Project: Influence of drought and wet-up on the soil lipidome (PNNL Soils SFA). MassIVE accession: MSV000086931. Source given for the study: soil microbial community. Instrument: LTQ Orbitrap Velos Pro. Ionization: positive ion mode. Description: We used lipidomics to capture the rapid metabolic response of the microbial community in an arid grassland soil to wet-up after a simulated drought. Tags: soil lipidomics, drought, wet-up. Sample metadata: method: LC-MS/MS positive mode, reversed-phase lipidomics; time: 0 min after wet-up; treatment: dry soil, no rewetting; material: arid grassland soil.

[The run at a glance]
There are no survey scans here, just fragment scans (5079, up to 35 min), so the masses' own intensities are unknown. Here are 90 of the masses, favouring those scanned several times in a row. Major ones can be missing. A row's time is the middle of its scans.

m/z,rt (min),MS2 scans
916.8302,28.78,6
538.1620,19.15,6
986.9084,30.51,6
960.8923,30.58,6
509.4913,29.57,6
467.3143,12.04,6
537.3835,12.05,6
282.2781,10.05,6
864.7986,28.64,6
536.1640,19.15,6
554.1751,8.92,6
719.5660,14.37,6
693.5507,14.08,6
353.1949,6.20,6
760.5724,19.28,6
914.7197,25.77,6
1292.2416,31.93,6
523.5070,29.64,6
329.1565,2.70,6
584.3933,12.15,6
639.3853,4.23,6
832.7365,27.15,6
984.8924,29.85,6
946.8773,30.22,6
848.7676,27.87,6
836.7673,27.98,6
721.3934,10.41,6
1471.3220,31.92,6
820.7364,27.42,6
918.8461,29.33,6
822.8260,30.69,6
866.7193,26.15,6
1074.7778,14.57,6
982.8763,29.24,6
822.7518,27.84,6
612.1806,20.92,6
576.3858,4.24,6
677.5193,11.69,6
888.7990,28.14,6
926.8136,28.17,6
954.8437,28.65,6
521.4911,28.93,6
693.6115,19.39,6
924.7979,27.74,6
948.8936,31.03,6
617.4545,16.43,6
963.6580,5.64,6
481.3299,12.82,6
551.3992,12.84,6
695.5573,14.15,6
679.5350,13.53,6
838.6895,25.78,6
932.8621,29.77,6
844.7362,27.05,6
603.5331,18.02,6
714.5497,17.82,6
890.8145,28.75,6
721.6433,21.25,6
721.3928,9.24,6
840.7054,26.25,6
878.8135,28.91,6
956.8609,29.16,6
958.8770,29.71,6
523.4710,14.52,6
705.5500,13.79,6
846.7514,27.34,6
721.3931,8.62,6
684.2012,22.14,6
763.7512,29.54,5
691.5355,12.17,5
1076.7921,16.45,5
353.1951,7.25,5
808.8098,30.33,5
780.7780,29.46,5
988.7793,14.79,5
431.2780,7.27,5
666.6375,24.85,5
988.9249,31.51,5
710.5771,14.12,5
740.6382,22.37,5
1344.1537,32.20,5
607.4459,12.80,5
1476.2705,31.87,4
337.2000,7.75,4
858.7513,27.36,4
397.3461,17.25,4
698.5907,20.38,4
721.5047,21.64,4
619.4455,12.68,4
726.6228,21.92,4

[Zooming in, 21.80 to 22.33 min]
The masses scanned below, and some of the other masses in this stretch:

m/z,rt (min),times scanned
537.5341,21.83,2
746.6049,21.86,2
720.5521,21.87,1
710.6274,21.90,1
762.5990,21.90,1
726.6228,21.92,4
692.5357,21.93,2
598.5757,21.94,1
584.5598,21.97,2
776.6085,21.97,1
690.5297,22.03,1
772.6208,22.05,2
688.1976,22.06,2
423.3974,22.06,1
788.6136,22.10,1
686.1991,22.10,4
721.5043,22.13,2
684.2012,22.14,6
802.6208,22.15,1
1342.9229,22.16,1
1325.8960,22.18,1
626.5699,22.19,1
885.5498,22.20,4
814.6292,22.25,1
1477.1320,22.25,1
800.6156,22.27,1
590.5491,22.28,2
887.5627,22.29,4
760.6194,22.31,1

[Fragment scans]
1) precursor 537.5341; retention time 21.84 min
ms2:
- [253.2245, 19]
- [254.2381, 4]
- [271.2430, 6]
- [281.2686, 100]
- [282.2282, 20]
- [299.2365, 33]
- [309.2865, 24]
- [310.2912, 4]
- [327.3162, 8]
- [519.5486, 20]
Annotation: The ion is C34H69N2O2+. A better scan would help confirm this.

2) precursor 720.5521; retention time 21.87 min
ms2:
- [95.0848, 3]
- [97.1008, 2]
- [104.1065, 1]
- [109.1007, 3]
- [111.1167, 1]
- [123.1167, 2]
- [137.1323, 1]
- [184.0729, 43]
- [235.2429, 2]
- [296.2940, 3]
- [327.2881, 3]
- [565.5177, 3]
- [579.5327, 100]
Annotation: The ion is C39H79NO8P+. Likely class: Glycerophospholipids.
Peaks: 579.5327 = C37H71O4+; 184.0729 = C5H15NO4P+

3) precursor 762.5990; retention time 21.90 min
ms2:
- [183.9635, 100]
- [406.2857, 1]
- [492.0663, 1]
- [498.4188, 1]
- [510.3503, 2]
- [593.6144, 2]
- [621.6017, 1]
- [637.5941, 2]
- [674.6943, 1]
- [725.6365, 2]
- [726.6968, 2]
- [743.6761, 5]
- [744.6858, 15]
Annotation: A weak lead: PC 34:0, C42H84NO8P, [M+H]+. A better scan would help confirm this.
Peaks: 183.9635 = C2H3NO7P+

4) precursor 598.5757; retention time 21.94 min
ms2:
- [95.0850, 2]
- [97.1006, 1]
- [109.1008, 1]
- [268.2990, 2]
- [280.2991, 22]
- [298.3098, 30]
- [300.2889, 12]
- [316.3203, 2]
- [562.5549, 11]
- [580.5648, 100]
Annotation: A weak lead: Cer 37:0;O3, C37H75NO4, [M+H]+.
Peaks: 580.5648 = C37H74NO3+ (loss of H2O); 562.5549 = C37H72NO2+ (loss of 2 H2O); 300.2889 = C18H38NO2+; 298.3098 = C19H40NO+; 280.2991 = C19H38N+

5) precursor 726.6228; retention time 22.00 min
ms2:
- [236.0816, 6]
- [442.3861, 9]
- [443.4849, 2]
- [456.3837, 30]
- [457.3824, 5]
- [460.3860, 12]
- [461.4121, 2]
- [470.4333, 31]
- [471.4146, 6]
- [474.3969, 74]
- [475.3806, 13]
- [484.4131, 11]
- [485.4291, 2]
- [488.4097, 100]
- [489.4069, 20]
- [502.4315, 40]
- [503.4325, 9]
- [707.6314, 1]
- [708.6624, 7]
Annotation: The ion is C43H84NO7+. A better scan would help confirm this.

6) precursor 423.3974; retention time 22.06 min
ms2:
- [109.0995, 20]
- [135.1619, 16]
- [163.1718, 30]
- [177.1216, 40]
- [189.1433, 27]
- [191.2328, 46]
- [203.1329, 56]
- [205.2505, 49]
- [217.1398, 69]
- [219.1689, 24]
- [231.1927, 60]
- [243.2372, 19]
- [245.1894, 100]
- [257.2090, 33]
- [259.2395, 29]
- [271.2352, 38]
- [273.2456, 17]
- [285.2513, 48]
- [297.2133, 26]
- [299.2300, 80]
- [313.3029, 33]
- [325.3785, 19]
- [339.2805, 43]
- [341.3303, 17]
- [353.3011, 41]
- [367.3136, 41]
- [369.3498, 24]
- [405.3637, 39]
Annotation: Best ion formula, uncertain: C31H51+. A better scan would help confirm this. Some main peaks are unassigned, so the spectrum may be mixed.

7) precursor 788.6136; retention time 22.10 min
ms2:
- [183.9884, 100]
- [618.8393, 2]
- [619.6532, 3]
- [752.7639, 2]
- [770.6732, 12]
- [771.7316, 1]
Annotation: Best ion formula, uncertain: C44H87NO8P+. A better scan would help confirm this.

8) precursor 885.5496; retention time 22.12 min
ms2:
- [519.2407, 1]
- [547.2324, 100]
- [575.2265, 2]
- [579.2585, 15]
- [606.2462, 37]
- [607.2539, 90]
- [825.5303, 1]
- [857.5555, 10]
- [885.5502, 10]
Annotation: [M+H]+ of C55H72N4O6; a weak lead is Pheophytin-b, C=Cc1c(C)c2cc3nc(c4c5[nH]c(cc6nc(cc1[nH]2)C(C=O)=C6CC)c(C)c5C(=O)C4C(=O)OC)C(CCC(=O)OCC=C(C)CCCC(C)CCCC(C)CCCC(C)C)C3C or something close to it. Likely class: Tetrapyrroles and derivatives.
Peaks: 885.5502 = C55H73N4O6+ precursor; 857.5555 = C54H73N4O5+ (loss of CO); 607.2539 = C35H35N4O6+; 606.2462 = C35H34N4O6+•; 579.2585 = C34H35N4O5+; 547.2324 = C33H31N4O4+

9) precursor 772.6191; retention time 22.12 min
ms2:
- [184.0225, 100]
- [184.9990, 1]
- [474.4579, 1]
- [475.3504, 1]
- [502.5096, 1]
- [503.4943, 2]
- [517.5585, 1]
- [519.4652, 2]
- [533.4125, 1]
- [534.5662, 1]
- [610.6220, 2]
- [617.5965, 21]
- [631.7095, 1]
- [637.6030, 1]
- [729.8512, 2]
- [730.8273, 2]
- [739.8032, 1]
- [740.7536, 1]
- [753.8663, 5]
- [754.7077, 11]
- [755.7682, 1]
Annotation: Best ion formula, uncertain: C44H87NO7P+.

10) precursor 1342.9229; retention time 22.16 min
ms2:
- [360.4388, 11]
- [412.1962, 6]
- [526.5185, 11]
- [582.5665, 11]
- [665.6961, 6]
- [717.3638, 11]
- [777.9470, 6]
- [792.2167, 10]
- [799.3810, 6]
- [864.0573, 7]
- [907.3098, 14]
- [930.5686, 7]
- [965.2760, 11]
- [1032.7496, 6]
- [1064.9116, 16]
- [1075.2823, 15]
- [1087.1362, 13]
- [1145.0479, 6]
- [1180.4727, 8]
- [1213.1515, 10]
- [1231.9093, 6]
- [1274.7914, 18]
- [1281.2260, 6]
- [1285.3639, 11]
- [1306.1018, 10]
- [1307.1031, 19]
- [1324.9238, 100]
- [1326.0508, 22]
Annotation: Best ion formula, uncertain: C84H130NO8P2+. Another ion of the same compound would help confirm this.

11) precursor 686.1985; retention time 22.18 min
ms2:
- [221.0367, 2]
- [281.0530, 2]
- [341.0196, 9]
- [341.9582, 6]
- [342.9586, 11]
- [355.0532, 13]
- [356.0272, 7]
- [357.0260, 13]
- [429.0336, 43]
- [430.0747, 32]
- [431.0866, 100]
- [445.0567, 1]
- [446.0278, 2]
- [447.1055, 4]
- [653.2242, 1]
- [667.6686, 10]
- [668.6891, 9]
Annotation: Likely siloxane background ion. A better scan would help confirm this.

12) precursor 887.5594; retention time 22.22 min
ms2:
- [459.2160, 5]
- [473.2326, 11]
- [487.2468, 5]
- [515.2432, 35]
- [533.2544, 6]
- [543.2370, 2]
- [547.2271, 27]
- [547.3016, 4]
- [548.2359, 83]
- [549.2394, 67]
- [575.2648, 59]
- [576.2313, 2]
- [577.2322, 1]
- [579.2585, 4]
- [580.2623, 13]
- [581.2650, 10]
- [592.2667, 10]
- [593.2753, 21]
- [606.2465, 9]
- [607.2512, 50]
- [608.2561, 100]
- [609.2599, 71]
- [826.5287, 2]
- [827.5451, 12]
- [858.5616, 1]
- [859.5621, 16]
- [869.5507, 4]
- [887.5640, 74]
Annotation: Best ion formula, uncertain: C55H73N4O6+. The selected precursor is its M+2 isotope peak.

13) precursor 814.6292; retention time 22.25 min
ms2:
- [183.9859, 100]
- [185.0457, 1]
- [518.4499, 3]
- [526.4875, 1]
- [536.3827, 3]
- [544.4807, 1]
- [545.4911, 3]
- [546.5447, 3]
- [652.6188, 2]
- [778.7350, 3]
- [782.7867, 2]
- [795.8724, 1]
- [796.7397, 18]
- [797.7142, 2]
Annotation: Best ion formula, uncertain: C46H89NO8P+. A better scan would help confirm this.

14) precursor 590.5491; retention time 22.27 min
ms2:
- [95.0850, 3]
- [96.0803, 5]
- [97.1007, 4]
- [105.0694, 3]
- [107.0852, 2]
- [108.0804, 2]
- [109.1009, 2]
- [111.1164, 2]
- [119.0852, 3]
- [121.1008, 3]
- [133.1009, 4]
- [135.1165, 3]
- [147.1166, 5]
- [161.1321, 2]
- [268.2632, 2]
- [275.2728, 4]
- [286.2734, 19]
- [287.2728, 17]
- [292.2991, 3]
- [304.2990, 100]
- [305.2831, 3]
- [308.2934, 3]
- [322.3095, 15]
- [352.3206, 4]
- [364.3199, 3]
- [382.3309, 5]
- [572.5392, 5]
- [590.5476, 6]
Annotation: Probably Cer 38:3;O2, C38H71NO3, as [M+H]+.
Peaks: 590.5476 = C38H72NO3+ precursor; 572.5392 = C38H70NO2+ (loss of H2O); 382.3309 = C23H44NO3+; 352.3206 = C22H42NO2+; 322.3095 = C21H40NO+; 304.2990 = C21H38N+; 287.2728 = C21H35+; 286.2734 = C17H36NO2+; 147.1166 = C11H15+; 133.1009 = C10H13+; 96.0803 = C6H10N+

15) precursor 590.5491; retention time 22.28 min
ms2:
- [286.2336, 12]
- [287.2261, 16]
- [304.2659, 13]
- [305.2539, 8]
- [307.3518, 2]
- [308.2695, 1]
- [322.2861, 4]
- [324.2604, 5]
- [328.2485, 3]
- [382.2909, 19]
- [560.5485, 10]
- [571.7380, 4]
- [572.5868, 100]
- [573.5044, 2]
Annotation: The ion is C38H72NO3+. A better scan would help confirm this. Some main peaks are unassigned, so the spectrum may be mixed.

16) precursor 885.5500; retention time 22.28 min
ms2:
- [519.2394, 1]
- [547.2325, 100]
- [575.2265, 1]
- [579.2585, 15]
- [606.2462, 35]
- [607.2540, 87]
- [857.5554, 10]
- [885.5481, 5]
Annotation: [M+H]+ of C55H72N4O6; a weak lead is Pheophytin-b, C=Cc1c(C)c2cc3nc(c4c5[nH]c(cc6nc(cc1[nH]2)C(C=O)=C6CC)c(C)c5C(=O)C4C(=O)OC)C(CCC(=O)OCC=C(C)CCCC(C)CCCC(C)CCCC(C)C)C3C or something close to it. Likely class: Tetrapyrroles and derivatives.
Peaks: 885.5481 = C55H73N4O6+ precursor; 857.5554 = C54H73N4O5+ (loss of CO); 607.2540 = C35H35N4O6+; 606.2462 = C35H34N4O6+•; 579.2585 = C34H35N4O5+; 547.2325 = C33H31N4O4+

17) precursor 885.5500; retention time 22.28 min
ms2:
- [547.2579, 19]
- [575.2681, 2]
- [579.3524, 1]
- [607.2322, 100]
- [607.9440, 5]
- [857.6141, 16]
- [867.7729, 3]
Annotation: Best ion formula, uncertain: C55H73N4O6+. A better scan would help confirm this. Some main peaks are unassigned, so the spectrum may be mixed.

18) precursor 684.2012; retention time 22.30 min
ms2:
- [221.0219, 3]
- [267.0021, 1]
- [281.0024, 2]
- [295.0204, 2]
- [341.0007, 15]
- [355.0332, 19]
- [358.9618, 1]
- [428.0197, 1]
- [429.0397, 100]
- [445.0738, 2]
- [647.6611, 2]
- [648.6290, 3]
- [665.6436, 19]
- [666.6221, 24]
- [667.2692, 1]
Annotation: Likely siloxane background ion. A better scan would help confirm this.

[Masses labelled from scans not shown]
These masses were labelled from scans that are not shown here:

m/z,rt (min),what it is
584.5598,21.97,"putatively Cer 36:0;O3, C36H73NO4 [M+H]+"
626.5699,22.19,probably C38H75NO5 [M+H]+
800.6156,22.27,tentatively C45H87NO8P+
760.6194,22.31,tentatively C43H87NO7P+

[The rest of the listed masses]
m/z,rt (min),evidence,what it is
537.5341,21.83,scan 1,probably C34H69N2O2+
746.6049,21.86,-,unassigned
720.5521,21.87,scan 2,C39H79NO8P+
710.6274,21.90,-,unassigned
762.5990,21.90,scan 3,"tentatively PC 34:0, C42H84NO8P [M+H]+"
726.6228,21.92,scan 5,probably C43H84NO7+
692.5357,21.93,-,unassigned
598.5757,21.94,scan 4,"tentatively Cer 37:0;O3, C37H75NO4 [M+H]+"
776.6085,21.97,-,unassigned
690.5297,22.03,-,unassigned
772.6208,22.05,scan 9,tentatively C44H87NO7P+
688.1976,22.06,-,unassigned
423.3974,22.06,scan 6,tentatively C31H51+ (the spectrum may be mixed)
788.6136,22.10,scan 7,tentatively C44H87NO8P+
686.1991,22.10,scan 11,probably a siloxane background ion
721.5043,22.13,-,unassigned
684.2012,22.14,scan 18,probably a siloxane background ion
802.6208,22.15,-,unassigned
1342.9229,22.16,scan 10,tentatively C84H130NO8P2+
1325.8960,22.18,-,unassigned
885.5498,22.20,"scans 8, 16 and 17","tentatively Pheophytin-b or an isomer, C55H72N4O6 [M+H]+"
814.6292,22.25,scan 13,tentatively C46H89NO8P+
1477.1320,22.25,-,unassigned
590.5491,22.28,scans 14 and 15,"likely Cer 38:3;O2, C38H71NO3 [M+H]+"
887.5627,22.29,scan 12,perhaps an isotope peak of C55H73N4O6+